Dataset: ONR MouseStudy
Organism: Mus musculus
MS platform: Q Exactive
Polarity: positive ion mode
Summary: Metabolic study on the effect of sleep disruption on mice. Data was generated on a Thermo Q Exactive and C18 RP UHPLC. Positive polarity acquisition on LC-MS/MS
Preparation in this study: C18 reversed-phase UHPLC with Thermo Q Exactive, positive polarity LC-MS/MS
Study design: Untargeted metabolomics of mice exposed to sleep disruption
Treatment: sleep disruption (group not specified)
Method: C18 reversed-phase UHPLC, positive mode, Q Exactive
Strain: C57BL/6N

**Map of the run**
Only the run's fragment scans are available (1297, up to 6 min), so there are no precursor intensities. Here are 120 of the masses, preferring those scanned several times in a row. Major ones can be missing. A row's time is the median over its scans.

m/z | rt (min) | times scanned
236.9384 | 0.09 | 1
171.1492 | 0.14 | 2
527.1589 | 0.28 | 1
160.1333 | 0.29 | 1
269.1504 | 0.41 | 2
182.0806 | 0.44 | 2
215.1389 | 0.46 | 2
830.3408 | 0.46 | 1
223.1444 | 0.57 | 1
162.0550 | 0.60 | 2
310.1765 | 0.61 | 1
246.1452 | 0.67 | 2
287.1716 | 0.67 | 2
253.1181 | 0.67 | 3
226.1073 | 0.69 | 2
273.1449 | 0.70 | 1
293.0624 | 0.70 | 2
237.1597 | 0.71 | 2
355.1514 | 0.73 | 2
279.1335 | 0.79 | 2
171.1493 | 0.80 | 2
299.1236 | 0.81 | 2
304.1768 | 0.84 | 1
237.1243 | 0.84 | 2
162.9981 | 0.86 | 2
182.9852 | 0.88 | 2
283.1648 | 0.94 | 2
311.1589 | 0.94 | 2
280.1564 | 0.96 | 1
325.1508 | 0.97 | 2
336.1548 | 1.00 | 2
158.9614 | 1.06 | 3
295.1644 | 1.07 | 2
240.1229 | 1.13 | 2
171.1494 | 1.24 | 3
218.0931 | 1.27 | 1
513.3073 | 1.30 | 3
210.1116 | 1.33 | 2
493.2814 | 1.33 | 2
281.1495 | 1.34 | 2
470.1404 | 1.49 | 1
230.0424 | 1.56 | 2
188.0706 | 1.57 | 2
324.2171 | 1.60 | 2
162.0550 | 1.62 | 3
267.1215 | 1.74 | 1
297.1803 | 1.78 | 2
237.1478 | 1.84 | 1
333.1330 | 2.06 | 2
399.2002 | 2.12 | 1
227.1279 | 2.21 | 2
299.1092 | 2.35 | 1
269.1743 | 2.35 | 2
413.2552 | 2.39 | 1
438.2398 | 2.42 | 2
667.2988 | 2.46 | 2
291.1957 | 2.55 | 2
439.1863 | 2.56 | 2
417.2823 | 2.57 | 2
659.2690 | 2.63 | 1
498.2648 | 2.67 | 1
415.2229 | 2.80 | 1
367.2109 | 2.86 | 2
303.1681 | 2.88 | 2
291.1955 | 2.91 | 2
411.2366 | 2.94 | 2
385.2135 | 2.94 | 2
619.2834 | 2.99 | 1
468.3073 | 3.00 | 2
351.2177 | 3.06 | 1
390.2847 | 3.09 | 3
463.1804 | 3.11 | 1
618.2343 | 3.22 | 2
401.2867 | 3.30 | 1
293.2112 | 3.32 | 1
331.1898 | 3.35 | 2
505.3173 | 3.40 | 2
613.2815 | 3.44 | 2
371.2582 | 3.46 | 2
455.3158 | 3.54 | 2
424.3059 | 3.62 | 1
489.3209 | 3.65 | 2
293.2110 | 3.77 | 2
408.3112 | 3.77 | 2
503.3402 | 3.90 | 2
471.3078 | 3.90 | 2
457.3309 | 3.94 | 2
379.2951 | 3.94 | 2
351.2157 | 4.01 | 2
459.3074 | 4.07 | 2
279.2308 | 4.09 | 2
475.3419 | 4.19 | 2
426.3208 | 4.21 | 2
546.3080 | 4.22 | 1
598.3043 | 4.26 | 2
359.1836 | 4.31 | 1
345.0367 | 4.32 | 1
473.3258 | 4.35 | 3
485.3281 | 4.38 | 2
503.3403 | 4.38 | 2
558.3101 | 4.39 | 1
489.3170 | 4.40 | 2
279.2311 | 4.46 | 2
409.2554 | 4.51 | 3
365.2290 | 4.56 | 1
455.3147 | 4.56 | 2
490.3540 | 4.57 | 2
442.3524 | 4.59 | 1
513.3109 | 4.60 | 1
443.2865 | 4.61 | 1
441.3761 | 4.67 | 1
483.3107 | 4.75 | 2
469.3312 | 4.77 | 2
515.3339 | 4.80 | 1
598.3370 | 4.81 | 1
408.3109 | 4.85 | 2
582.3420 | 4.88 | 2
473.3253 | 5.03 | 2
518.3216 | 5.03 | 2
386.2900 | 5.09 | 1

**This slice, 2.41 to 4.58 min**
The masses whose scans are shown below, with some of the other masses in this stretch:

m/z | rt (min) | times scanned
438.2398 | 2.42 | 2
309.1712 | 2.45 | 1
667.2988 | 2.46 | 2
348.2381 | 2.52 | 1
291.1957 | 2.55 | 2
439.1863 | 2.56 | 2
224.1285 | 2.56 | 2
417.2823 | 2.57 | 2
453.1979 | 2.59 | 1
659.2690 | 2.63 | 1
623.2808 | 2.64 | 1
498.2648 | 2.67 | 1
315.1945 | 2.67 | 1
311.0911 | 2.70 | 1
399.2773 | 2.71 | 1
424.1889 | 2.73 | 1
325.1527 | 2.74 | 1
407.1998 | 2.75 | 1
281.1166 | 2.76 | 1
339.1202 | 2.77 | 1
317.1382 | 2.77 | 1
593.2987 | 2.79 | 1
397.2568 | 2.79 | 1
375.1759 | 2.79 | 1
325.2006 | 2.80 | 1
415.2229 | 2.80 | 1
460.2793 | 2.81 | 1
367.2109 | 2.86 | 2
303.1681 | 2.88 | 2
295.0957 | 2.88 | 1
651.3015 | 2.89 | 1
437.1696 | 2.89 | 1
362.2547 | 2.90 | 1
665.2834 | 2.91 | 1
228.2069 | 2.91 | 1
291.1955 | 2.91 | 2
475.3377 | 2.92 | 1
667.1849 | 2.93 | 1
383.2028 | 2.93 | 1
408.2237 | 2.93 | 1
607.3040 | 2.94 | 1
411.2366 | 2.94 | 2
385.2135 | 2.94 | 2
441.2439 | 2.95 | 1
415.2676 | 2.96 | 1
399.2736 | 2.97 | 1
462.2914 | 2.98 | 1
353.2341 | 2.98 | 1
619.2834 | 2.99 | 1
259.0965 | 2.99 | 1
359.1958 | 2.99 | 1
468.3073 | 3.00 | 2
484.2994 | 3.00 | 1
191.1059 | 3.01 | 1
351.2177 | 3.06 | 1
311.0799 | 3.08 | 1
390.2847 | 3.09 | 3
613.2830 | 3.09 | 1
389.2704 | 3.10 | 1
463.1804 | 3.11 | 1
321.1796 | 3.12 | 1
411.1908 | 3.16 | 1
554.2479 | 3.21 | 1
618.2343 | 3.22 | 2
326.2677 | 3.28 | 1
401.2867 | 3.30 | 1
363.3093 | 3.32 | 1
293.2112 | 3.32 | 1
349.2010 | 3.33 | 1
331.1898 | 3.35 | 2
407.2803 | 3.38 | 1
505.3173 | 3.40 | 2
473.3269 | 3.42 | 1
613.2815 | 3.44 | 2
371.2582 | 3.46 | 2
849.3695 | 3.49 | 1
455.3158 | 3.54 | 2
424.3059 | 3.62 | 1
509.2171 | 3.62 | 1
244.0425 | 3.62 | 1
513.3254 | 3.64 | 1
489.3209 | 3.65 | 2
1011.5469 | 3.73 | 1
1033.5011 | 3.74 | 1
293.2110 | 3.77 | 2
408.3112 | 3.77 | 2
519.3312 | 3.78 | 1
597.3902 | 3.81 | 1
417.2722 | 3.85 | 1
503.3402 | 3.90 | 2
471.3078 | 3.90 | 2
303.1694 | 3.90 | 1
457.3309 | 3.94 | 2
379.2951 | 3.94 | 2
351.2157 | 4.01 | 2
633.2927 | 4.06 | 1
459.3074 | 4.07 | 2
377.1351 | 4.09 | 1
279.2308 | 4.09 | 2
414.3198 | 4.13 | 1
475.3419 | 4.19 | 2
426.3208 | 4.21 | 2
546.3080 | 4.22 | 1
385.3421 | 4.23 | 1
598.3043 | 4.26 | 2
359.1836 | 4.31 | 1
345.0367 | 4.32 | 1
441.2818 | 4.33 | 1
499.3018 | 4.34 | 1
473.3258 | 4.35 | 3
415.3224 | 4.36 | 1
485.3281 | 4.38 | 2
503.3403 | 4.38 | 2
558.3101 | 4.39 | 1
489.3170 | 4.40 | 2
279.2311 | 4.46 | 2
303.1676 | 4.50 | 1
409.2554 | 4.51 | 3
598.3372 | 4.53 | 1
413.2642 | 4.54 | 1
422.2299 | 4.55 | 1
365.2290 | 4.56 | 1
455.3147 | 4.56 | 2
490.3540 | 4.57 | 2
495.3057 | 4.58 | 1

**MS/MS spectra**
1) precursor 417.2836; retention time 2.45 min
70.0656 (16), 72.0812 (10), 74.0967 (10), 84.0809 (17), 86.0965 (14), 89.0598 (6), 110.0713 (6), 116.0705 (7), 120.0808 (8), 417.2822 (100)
Fragments with one fitting formula: 120.0808 C8H10N+, 116.0705 C5H10NO2+, 89.0598 C4H9O2+, 86.0965 C5H12N+, 84.0809 C5H10N+, 74.0967 C4H12N+, 72.0812 C4H10N+, 70.0656 C4H8N+. No formula scored well. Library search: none.

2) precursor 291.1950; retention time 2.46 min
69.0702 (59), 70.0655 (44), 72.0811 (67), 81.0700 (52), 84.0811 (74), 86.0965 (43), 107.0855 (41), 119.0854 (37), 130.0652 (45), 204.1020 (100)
Fragments with one fitting formula: 119.0854 C9H11+, 107.0855 C8H11+, 86.0965 C5H12N+, 84.0811 C5H10N+, 81.0700 C6H9+, 72.0811 C4H10N+, 70.0655 C4H8N+, 69.0702 C5H9+. No formula scored well. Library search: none.

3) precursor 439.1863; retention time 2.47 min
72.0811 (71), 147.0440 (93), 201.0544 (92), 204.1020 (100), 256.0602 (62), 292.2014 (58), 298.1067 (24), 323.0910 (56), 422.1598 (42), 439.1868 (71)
Ion C24H27N2O6+, likely [M+H]+ of C24H26N2O6; structure open.
Peak formulas, by exact mass: 72.0811: C4H10N+; 147.0440: C9H7O2+; 201.0544: C12H9O3+; 204.1020: C12H14NO2+; 256.0602: C14H10NO4+; 298.1067: C17H16NO4+; 323.0910: C19H15O5+; 422.1598: C24H24NO6+ (NH3 lost); 439.1868: precursor

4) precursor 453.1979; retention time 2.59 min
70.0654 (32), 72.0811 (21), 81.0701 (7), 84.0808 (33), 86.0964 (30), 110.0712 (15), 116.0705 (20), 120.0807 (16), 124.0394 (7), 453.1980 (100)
Ion C23H30N2NaO6+, likely [M+Na]+ of C23H30N2O6; structure open. Another ion of the same compound would help confirm this.
Peak formulas, by exact mass: 70.0654: C4H8N+; 72.0811: C4H10N+; 81.0701: C6H9+; 84.0808: C5H10N+; 86.0964: C5H12N+; 116.0705: C5H10NO2+; 120.0807: C8H10N+; 124.0394: C6H6NO2+; 453.1980: precursor

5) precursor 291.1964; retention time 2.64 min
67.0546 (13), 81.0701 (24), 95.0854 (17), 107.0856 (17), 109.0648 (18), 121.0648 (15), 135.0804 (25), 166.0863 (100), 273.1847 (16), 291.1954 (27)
Fragments with one fitting formula: 121.0648 C8H9O+, 109.0648 C7H9O+, 107.0856 C8H11+, 95.0854 C7H11+, 81.0701 C6H9+, 67.0546 C5H7+. No formula scored well. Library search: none.

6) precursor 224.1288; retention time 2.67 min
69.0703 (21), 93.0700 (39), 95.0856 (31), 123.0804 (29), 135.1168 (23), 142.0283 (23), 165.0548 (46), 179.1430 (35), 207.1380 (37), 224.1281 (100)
Best ion formula, uncertain: C12H18NO3+. This scan alone may not settle the call.
Peak formulas, by exact mass: 69.0703: C5H9+; 93.0700: C7H9+; 95.0856: C7H11+; 123.0804: C8H11O+; 135.1168: C10H15+ (C2H3NO3 lost); 165.0548: C9H9O3+ (C3H9N lost); 224.1281: precursor

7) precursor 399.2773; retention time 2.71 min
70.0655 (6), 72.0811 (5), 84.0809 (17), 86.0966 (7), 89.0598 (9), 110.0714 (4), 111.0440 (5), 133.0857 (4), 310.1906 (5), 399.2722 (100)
Fragments with one fitting formula: 89.0598 C4H9O2+, 86.0966 C5H12N+, 84.0809 C5H10N+, 72.0811 C4H10N+, 70.0655 C4H8N+. No formula scored well. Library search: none.

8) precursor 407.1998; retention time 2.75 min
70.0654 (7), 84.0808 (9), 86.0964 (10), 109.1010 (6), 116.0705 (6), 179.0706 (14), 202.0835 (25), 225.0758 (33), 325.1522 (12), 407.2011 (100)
Fragments with one fitting formula: 116.0705 C5H10NO2+, 109.1010 C8H13+, 86.0964 C5H12N+, 84.0808 C5H10N+, 70.0654 C4H8N+. No formula scored well. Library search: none.

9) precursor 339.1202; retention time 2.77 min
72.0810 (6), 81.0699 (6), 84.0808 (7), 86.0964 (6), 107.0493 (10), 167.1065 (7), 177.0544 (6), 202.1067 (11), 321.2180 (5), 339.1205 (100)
Fragments with one fitting formula: 107.0493 C7H7O+, 86.0964 C5H12N+, 84.0808 C5H10N+, 81.0699 C6H9+, 72.0810 C4H10N+. No formula scored well. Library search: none.

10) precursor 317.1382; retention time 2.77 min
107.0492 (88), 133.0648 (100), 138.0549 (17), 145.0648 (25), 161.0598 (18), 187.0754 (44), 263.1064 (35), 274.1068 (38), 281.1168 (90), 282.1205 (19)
Ion C18H21O5+, likely [M+H]+ of C18H20O5; structure open.
Peak formulas, by exact mass: 107.0492: C7H7O+; 133.0648: C9H9O+; 145.0648: C10H9O+; 161.0598: C10H9O2+; 187.0754: C12H11O2+; 263.1064: C18H15O2+ (3 H2O lost); 281.1168: C18H17O3+ (2 H2O lost)

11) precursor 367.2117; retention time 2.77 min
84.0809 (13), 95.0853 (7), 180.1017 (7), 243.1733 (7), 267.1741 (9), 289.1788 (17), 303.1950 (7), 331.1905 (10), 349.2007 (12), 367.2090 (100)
Neutral losses: H2O to 349.2007, 2 H2O to 331.1905, CH2O2 + H2O to 303.1950. Fragments with one fitting formula: 95.0853 C7H11+, 84.0809 C5H10N+. Candidate ion formulas, none certain: C21H27N4O2+, score 0.10. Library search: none.

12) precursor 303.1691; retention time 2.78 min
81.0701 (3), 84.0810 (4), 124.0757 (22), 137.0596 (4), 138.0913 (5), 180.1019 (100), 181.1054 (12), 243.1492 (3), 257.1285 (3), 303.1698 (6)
Best ion formula, uncertain: C17H23N2O3+.
Peak formulas, by exact mass: 124.0757: C7H10NO+; 138.0913: C8H12NO+; 180.1019: C10H14NO2+; 303.1698: precursor

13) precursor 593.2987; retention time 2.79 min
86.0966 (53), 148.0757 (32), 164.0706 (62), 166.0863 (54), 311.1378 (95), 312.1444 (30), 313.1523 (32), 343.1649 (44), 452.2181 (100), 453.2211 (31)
Ion C32H41N4O7+, likely [M+H]+ of C32H40N4O7; structure open. Likely class: Tetrapyrroles and derivatives.
Peak formulas, by exact mass: 86.0966: C5H12N+; 148.0757: C9H10NO+; 164.0706: C9H10NO2+; 166.0863: C9H12NO2+; 311.1378: C18H19N2O3+; 312.1444: C15H22NO6+; 343.1649: C19H23N2O4+; 452.2181: C25H30N3O5+

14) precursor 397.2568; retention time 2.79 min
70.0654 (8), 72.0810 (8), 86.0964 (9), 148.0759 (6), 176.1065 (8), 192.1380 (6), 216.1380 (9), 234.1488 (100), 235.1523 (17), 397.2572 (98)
Fragments with one fitting formula: 86.0964 C5H12N+, 72.0810 C4H10N+, 70.0654 C4H8N+. No formula scored well. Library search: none.

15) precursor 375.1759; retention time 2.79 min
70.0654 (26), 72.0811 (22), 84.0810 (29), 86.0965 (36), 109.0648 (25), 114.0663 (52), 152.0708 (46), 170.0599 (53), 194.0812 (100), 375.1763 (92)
Best ion formula, uncertain: C16H27N2O8+. This spectrum alone may not be enough to confirm it.
Peak formulas, by exact mass: 70.0654: C4H8N+; 72.0811: C4H10N+; 84.0810: C5H10N+; 86.0965: C5H12N+; 109.0648: C7H9O+; 152.0708: C8H10NO2+; 170.0599: C11H8NO+; 194.0812: C10H12NO3+; 375.1763: precursor

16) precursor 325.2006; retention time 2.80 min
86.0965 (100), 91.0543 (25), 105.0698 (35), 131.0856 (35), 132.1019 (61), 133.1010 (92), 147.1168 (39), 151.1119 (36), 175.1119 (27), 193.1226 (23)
Fragments with one fitting formula: 151.1119 C10H15O+, 147.1168 C11H15+, 133.1010 C10H13+, 131.0856 C10H11+, 105.0698 C8H9+, 91.0543 C7H7+, 86.0965 C5H12N+. No formula scored well. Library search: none.

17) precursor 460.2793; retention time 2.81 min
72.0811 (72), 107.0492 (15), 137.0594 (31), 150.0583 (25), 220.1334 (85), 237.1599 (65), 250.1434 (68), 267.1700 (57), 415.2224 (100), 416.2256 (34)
Neutral losses: C2H7N to 415.2224. Fragments with one fitting formula: 107.0492 C7H7O+, 72.0811 C4H10N+. No formula scored well. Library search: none.

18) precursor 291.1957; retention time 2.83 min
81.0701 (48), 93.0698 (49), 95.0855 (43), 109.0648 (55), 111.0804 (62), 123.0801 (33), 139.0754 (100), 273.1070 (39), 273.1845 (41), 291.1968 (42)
Neutral losses: H2O to 273.1845. Fragments with one fitting formula: 109.0648 C7H9O+, 95.0855 C7H11+, 93.0698 C7H9+, 81.0701 C6H9+. No formula scored well. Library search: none.

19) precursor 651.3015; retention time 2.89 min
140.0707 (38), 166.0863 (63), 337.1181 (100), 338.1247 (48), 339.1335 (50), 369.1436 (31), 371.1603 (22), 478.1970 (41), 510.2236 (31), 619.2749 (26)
Ion C34H43N4O9+, likely [M+H]+ of C34H42N4O9; structure open.
Peak formulas, by exact mass: 140.0707: C7H10NO2+; 166.0863: C9H12NO2+; 337.1181: C19H17N2O4+; 338.1247: C16H20NO7+; 339.1335: C19H19N2O4+; 369.1436: C20H21N2O5+; 371.1603: C20H23N2O5+; 478.1970: C26H28N3O6+; 510.2236: C27H32N3O7+; 619.2749: C33H39N4O8+ (CH4O lost)

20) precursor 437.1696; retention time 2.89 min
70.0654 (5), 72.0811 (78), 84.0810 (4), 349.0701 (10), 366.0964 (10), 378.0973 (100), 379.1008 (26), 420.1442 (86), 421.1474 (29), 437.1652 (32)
Best ion formula, uncertain: C24H25N2O6+. This scan alone may not settle the call.
Peak formulas, by exact mass: 70.0654: C4H8N+; 72.0811: C4H10N+; 84.0810: C5H10N+; 349.0701: C20H13O6+ (C4H12N2 lost); 366.0964: C20H16NO6+ (C4H9N lost); 378.0973: C21H16NO6+ (C3H9N lost); 420.1442: C24H22NO6+ (NH3 lost)

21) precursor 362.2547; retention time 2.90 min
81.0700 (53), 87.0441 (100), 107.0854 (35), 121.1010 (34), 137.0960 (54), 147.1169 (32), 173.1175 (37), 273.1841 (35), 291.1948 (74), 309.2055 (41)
Ion C18H36NO6+, likely [M+NH4]+ of C18H32O6; structure open.
Peak formulas, by exact mass: 81.0700: C6H9+; 87.0441: C4H7O2+; 107.0854: C8H11+; 137.0960: C9H13O+; 147.1169: C11H15+; 173.1175: C9H17O3+; 273.1841: C18H25O2+; 291.1948: C18H27O3+; 309.2055: C18H29O4+ (2 H2O + NH3 lost)
Ranked candidates for C18H32O6 [M+NH4]+: delta14-10-PhytoF, CCC(O)C=CC1OC(C(O)CCCCCCCC(=O)O)CC1O (13%); delta14-9-PhytoF, CCC(O)C=CC(O)C1CC(O)C(CCCCCCCC(=O)O)O1 (9%); delta10-13-PhytoF, CCC1OC(C(O)C=CC(O)CCCCCCCC(=O)O)CC1O (4%); FA 18:2+4O, CCC(O)C1CC(O)C(C=CC(O)CCCCCCCC(=O)O)O1 (4%); not listed (70%)

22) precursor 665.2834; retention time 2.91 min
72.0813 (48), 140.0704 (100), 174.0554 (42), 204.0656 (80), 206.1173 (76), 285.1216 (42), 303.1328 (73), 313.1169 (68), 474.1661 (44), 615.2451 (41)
Ion C34H41N4O10+, likely [M+H]+ of C34H40N4O10; structure open.
Peak formulas, by exact mass: 72.0813: C4H10N+; 140.0704: C7H10NO2+; 174.0554: C10H8NO2+; 204.0656: C11H10NO3+; 206.1173: C12H16NO2+; 285.1216: C13H19NO6+•; 303.1328: C16H19N2O4+; 313.1169: C17H17N2O4+; 474.1661: C26H24N3O6+; 615.2451: C33H35N4O8+

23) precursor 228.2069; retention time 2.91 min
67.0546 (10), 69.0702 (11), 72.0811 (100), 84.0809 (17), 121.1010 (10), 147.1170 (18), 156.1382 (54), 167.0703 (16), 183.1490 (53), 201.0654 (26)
Composition C12H26N3O+; not identified further. This scan alone may not settle the call.
Peak formulas, by exact mass: 67.0546: C5H7+; 69.0702: C5H9+; 72.0811: C4H10N+; 84.0809: C5H10N+; 156.1382: C9H18NO+ (C3H8N2 lost); 183.1490: C10H19N2O+ (C2H7N lost)

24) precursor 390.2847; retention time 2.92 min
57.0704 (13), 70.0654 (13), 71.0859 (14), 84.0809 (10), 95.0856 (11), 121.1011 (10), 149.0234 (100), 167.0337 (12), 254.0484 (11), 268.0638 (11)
Ion C20H40NO6+, likely [M+NH4]+ of C20H36O6; structure open. This scan alone may not settle the call.
Peak formulas, by exact mass: 57.0704: C4H9+; 71.0859: C5H11+; 95.0856: C7H11+; 149.0234: C8H5O3+; 167.0337: C8H7O4+

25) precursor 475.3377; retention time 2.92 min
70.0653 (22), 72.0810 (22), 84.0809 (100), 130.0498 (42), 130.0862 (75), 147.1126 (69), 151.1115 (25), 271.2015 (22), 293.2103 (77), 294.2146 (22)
Fragments with one fitting formula: 147.1126 C6H15N2O2+, 130.0498 C5H8NO3+, 84.0809 C5H10N+, 72.0810 C4H10N+, 70.0653 C4H8N+. Candidate ion formulas, none certain: C24H47N2O7+, score 0.28. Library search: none.

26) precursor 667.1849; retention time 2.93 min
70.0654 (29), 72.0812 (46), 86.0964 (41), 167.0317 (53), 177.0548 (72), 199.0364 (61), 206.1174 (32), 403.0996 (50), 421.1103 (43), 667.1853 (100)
Fragments with one fitting formula: 86.0964 C5H12N+, 72.0812 C4H10N+, 70.0654 C4H8N+. No formula scored well. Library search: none.

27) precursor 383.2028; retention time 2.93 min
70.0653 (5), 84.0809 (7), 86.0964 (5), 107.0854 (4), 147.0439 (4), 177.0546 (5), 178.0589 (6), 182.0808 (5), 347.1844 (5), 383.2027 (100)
Fragments with one fitting formula: 107.0854 C8H11+, 86.0964 C5H12N+, 84.0809 C5H10N+, 70.0653 C4H8N+. No formula scored well. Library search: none.

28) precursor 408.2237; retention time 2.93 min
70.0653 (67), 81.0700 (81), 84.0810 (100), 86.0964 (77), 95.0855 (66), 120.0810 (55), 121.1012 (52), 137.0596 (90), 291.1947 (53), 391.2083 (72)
Fragments with one fitting formula: 120.0810 C8H10N+, 95.0855 C7H11+, 86.0964 C5H12N+, 84.0810 C5H10N+, 81.0700 C6H9+, 70.0653 C4H8N+. No formula scored well. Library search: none.

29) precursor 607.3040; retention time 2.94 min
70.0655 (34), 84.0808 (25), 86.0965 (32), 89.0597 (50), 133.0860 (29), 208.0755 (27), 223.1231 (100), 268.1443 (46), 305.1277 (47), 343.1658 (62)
Fragments with one fitting formula: 133.0860 C6H13O3+, 89.0597 C4H9O2+, 86.0965 C5H12N+, 84.0808 C5H10N+, 70.0655 C4H8N+. Candidate ion formulas, none certain: C31H47N2O8S+, score 0.10. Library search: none.

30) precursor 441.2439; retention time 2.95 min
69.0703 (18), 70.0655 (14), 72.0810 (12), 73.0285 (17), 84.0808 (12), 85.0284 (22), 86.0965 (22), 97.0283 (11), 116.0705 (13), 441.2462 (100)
Fragments with one fitting formula: 116.0705 C5H10NO2+, 86.0965 C5H12N+, 85.0284 C4H5O2+, 84.0808 C5H10N+, 73.0285 C3H5O2+, 72.0810 C4H10N+, 70.0655 C4H8N+, 69.0703 C5H9+. Candidate ion formulas, none certain: C18H37N2O10+, score 0.26. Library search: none.

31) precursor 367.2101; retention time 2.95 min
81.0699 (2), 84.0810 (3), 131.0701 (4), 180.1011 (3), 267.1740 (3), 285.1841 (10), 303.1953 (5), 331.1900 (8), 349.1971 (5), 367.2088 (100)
Comes out with scan 21, and together they fit one molecule, C18H32O6, as [M+NH4]+ there and [M+Na]+ here. Without that clue: Neutral losses: 2 H2O to 331.1900, CH2O2 + H2O to 303.1953. Fragments with one fitting formula: 84.0810 C5H10N+, 81.0699 C6H9+. No formula scored well. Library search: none.

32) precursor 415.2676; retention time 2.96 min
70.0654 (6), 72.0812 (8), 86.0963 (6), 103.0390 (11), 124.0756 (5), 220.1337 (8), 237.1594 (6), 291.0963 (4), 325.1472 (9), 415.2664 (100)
Fragments with one fitting formula: 103.0390 C4H7O3+, 86.0963 C5H12N+, 72.0812 C4H10N+, 70.0654 C4H8N+. No formula scored well. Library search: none.

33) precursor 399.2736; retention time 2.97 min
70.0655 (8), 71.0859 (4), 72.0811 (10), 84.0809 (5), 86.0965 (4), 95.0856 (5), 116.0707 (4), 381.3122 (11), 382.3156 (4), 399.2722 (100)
Fragments with one fitting formula: 116.0707 C5H10NO2+, 95.0856 C7H11+, 86.0965 C5H12N+, 84.0809 C5H10N+, 72.0811 C4H10N+, 71.0859 C5H11+, 70.0655 C4H8N+. No formula scored well. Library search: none.

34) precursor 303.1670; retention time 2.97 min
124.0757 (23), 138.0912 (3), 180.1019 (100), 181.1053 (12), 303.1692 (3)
Candidate ion formulas, none certain: C12H23N4O5+, score 0.09. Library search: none.

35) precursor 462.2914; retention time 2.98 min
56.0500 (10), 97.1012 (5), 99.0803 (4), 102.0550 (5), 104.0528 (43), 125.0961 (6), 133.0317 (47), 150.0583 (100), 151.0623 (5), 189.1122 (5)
Best ion formula, uncertain: C23H44NO6S+.
Peak formulas, by exact mass: 56.0500: C3H6N+; 97.1012: C7H13+; 102.0550: C4H8NO2+; 104.0528: C4H10NS+; 125.0961: C8H13O+; 133.0317: C5H9O2S+; 150.0583: C5H12NO2S+; 189.1122: C9H17O4+

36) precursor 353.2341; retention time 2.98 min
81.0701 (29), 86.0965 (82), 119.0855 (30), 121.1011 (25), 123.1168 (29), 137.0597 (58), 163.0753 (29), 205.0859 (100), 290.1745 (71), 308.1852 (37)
Fragments with one fitting formula: 123.1168 C9H15+, 119.0855 C9H11+, 86.0965 C5H12N+, 81.0701 C6H9+. No formula scored well. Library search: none.

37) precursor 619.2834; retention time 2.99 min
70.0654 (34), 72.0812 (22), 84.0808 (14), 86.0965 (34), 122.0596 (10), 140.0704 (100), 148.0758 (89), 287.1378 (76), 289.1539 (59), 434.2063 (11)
Fragments with one fitting formula: 86.0965 C5H12N+, 84.0808 C5H10N+, 72.0812 C4H10N+, 70.0654 C4H8N+. No formula scored well. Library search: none.

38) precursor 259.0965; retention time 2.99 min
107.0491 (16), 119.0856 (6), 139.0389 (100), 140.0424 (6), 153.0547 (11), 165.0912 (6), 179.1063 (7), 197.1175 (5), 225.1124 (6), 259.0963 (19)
Ion C15H15O4+, likely [M+H]+ of C15H14O4; structure open.
Peak formulas, by exact mass: 107.0491: C7H7O+; 119.0856: C9H11+; 139.0389: C7H7O3+; 153.0547: C8H9O3+; 259.0963: precursor
Ranked candidates for C15H14O4 [M+H]+: Apigeniflavan, Oc1ccc(C2CCc3c(O)cc(O)cc3O2)cc1 (13%); 5'-Hydroxyequol, Oc1ccc(C2COc3cc(O)cc(O)c3C2)cc1 (11%); not listed (76%)

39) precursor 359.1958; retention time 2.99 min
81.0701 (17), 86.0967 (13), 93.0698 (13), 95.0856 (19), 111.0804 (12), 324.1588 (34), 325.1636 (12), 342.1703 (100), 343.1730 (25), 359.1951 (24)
Ion C20H27N2O4+, likely [M+H]+ of C20H26N2O4; structure open. This scan alone may not settle the call.
Peak formulas, by exact mass: 81.0701: C6H9+; 86.0967: C5H12N+; 93.0698: C7H9+; 95.0856: C7H11+; 111.0804: C7H11O+; 324.1588: C20H22NO3+ (H2O + NH3 lost); 342.1703: C20H24NO4+ (NH3 lost); 359.1951: precursor
Ranked candidates for C20H26N2O4 [M+H]+: O=C(O)CCCCCCCC1NC(C(=O)O)Cc2c1[nH]c1ccccc21 (in silico) (16%); not listed (84%)

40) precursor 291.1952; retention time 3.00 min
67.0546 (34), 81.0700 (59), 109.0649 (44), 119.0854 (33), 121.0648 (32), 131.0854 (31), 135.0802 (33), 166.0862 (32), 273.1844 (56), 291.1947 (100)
Neutral losses: H2O to 273.1844. Fragments with one fitting formula: 131.0854 C10H11+, 121.0648 C8H9O+, 119.0854 C9H11+, 109.0649 C7H9O+, 81.0700 C6H9+, 67.0546 C5H7+. No formula scored well. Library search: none.

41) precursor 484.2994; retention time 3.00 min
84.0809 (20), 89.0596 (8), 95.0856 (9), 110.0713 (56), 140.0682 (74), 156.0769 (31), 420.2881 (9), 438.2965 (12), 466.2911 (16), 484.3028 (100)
Best ion formula, uncertain: C24H42N3O7+. This scan alone may not settle the call.
Peak formulas, by exact mass: 84.0809: C5H10N+; 95.0856: C7H11+; 110.0713: C5H8N3+; 156.0769: C6H10N3O2+; 438.2965: C23H40N3O5+ (CH2O2 lost); 466.2911: C24H40N3O6+ (H2O lost); 484.3028: precursor

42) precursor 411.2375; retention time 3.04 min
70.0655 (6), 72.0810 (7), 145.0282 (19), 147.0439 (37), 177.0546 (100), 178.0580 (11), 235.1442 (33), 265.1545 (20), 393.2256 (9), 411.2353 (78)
Best ion formula, uncertain: C22H35O7+. This scan alone may not settle the call.
Peak formulas, by exact mass: 145.0282: C9H5O2+; 147.0439: C9H7O2+; 177.0546: C10H9O3+; 393.2256: C22H33O6+ (H2O lost); 411.2353: precursor

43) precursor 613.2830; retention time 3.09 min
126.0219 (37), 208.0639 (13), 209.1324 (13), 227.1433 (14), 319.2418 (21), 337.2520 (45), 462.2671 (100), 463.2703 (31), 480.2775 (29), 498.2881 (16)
[M+NH4]+ of C26H45NO10S2; a weak lead is 3-Sulfocholyltaurine, CC(CCC(=O)NCCS(=O)(=O)O)C1CCC2C3C(O)CC4CC(OS(=O)(=O)O)CCC4(C)C3CC(O)C12C or something close to it. Likely class: Steroids and steroid derivatives.
Peak formulas, by exact mass: 126.0219: C2H8NO3S+; 208.0639: C7H14NO4S+; 227.1433: C16H19O+
Ranked candidates for C26H45NO10S2 [M+NH4]+: 3-Sulfocholyltaurine, CC(CCC(=O)NCCS(=O)(=O)O)C1CCC2C3C(O)CC4CC(OS(=O)(=O)O)CCC4(C)C3CC(O)C12C (28%); CC(CCC(=O)NCCS(=O)(=O)O)C1CCC2C3C(OS(=O)(=O)O)CC4CC(O)CCC4(C)C3CC(O)C12C (14%); CC(CCC(=O)NCCS(=O)(=O)O)C1CCC2C3C(O)CC4CC(O)CCC4(C)C3CC(OS(=O)(=O)O)C12C (in silico) (3%); not listed (55%)

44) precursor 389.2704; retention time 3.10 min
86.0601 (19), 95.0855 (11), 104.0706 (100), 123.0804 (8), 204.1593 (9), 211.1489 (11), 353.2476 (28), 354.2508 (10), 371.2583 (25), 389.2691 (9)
Best ion formula, uncertain: C24H37O4+. Much of the strong signal is not assigned to this ion.

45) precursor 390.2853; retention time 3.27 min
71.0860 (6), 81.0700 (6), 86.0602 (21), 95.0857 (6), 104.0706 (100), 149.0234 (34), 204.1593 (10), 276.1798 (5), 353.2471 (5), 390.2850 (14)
Fragments with one fitting formula: 104.0706 C4H10NO2+, 95.0857 C7H11+, 86.0602 C4H8NO+, 81.0700 C6H9+, 71.0860 C5H11+. No formula scored well. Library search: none.

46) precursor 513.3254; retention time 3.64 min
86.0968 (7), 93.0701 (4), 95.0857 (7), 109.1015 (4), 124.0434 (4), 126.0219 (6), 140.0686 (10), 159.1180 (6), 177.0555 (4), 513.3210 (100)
Fragments with one fitting formula: 109.1015 C8H13+, 95.0857 C7H11+, 93.0701 C7H9+, 86.0968 C5H12N+. No formula scored well. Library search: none.

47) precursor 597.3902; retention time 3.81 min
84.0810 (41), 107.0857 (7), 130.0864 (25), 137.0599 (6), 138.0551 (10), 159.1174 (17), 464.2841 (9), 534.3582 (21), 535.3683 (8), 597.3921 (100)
Best ion formula, uncertain: C35H53N2O6+.
Peak formulas, by exact mass: 84.0810: C5H10N+; 107.0857: C8H11+; 130.0864: C6H12NO2+; 137.0599: C8H9O2+; 138.0551: C7H8NO2+; 159.1174: C12H15+; 464.2841: C32H36N2O+•; 534.3582: C34H48NO4+ (CH5NO2 lost); 535.3683: C34H49NO4+•; 597.3921: precursor

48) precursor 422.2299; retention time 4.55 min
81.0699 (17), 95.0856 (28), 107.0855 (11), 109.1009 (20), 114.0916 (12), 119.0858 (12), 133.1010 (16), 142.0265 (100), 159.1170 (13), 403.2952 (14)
Candidate ion formulas, none certain: C19H37NO7P+, score 0.68; C26H32NO4+, score 0.09. The first would be C19H36NO7P as [M+H]+. If C19H37NO7P+: assigned product ions: 159.1170 C12H15+, 142.0265 C2H9NO4P+, 133.1010 C10H13+, 119.0858 C9H11+, 114.0916 C6H12NO+, 109.1009 C8H13+, 107.0855 C8H11+, 95.0856 C7H11+, 81.0699 C6H9+. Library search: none.

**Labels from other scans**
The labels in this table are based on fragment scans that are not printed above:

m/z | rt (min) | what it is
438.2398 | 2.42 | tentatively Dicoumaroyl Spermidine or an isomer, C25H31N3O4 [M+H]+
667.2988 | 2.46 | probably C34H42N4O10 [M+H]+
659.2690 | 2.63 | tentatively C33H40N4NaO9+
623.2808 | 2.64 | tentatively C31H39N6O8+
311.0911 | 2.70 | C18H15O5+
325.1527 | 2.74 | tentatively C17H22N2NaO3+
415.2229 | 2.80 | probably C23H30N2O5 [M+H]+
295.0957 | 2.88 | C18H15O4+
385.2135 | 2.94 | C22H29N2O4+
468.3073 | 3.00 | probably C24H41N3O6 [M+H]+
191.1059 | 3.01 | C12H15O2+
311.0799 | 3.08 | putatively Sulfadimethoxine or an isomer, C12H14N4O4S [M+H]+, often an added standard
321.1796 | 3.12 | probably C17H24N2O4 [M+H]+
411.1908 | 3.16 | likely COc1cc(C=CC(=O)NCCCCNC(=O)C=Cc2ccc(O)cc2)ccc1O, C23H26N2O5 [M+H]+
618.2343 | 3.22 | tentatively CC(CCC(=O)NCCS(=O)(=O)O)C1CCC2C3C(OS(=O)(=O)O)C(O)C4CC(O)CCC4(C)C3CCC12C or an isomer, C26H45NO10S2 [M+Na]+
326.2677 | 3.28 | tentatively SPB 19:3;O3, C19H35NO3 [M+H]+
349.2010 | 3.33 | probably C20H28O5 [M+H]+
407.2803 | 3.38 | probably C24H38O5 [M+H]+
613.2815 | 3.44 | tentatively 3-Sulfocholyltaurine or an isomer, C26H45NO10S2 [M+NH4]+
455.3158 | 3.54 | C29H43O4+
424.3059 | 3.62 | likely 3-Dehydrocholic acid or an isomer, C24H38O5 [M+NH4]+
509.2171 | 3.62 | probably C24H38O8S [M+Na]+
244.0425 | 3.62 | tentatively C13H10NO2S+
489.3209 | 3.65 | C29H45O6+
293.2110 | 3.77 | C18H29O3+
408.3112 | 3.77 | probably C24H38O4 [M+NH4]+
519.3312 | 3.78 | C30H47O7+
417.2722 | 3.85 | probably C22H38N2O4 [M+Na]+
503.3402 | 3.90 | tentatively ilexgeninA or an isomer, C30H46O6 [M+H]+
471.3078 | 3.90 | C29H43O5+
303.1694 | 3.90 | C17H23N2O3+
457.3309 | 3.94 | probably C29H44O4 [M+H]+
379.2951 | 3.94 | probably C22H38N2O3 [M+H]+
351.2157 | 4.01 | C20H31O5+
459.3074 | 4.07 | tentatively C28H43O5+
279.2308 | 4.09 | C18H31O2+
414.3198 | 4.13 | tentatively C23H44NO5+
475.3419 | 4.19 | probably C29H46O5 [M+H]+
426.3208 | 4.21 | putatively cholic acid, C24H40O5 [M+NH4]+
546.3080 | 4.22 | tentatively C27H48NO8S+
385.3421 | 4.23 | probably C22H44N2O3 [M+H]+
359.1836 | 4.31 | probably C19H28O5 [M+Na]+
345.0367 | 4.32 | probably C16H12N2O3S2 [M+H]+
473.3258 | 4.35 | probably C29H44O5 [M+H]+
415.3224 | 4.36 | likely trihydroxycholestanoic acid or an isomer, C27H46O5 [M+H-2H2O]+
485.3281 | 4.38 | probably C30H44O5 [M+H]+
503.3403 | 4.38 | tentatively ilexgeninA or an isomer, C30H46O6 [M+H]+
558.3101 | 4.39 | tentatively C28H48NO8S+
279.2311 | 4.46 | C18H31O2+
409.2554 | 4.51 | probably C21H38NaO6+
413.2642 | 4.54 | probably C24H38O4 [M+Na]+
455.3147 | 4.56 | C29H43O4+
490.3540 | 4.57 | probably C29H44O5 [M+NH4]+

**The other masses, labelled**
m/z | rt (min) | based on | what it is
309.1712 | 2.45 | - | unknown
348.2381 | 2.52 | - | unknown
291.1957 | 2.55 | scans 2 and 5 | unknown
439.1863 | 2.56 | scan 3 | probably C24H26N2O6 [M+H]+
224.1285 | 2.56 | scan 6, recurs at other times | tentatively C12H18NO3+ (perhaps background, or a peak's tail)
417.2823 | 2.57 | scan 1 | unknown
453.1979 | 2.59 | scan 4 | probably C23H30N2O6 [M+Na]+
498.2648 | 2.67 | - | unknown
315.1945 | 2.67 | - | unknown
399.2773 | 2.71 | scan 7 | unknown
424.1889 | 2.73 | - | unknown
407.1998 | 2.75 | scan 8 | unknown
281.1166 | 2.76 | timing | probably [M+H-2H2O]+ of the molecule that gives 317.1382 (C18H20O5)
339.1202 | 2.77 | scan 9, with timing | probably [M+Na]+ of the molecule that gives 317.1382 (C18H20O5)
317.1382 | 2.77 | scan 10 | probably C18H20O5 [M+H]+
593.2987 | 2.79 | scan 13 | probably C32H40N4O7 [M+H]+
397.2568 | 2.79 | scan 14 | unknown
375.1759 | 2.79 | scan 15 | tentatively C16H27N2O8+
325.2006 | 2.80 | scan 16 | unknown
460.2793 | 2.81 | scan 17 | unknown
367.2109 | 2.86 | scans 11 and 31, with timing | probably [M+Na]+ of the molecule that gives 362.2547 (C18H32O6)
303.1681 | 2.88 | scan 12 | tentatively C17H23N2O3+
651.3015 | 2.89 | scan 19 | probably C34H42N4O9 [M+H]+
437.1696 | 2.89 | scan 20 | tentatively C24H25N2O6+
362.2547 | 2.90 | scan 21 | probably C18H32O6 [M+NH4]+
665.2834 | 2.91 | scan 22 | probably C34H40N4O10 [M+H]+
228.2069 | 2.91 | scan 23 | probably C12H26N3O+
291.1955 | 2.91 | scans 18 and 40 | unknown
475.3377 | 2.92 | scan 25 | unknown
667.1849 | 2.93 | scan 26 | unknown
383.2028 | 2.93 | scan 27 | unknown
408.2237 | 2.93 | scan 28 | unknown
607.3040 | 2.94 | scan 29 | unknown
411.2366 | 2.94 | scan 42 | tentatively C22H35O7+
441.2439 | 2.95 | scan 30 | unknown
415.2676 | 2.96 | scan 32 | unknown
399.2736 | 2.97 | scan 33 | unknown
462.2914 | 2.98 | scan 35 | tentatively C23H44NO6S+
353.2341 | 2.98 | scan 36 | unknown
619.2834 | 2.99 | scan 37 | unknown
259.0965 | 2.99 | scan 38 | probably C15H14O4 [M+H]+
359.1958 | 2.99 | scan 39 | probably C20H26N2O4 [M+H]+
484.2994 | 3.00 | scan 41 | tentatively C24H42N3O7+
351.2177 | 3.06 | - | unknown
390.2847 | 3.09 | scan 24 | probably C20H36O6 [M+NH4]+
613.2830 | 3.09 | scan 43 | tentatively 3-Sulfocholyltaurine or an isomer, C26H45NO10S2 [M+NH4]+
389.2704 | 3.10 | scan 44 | tentatively C24H37O4+ (the spectrum may be mixed)
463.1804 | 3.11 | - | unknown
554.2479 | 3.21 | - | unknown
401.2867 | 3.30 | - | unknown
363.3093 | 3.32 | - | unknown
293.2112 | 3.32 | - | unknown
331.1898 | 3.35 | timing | probably [M+H-H2O]+ of the molecule that gives 349.2010 (C20H28O5)
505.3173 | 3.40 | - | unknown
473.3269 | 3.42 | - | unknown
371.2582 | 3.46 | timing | probably [M+H-2H2O]+ of the molecule that gives 407.2803 (C24H38O5)
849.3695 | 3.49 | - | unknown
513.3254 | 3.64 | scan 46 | unknown
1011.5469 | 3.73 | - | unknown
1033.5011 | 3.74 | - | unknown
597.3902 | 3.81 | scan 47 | tentatively C35H53N2O6+
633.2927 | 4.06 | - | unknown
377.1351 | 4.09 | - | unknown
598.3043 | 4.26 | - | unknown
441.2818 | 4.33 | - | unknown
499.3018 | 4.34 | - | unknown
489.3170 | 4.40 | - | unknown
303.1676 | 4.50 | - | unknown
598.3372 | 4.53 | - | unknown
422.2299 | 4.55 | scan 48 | unknown
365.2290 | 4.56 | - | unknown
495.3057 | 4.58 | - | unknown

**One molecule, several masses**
- At 2.77 min, 3 masses probably come from one molecule, C18H20O5: 317.1382 [M+H]+, 339.1202 [M+Na]+ and 281.1166 [M+H-2H2O]+.
- At 2.90 min, 2 masses probably come from one molecule, C18H32O6: 362.2547 [M+NH4]+ and 367.2109 [M+Na]+.
- At 3.33 min, 2 masses probably come from one molecule, C20H28O5: 349.2010 [M+H]+ and 331.1898 [M+H-H2O]+.
- At 3.38 min, 2 masses probably come from one molecule, C24H38O5: 407.2803 [M+H]+ and 371.2582 [M+H-2H2O]+.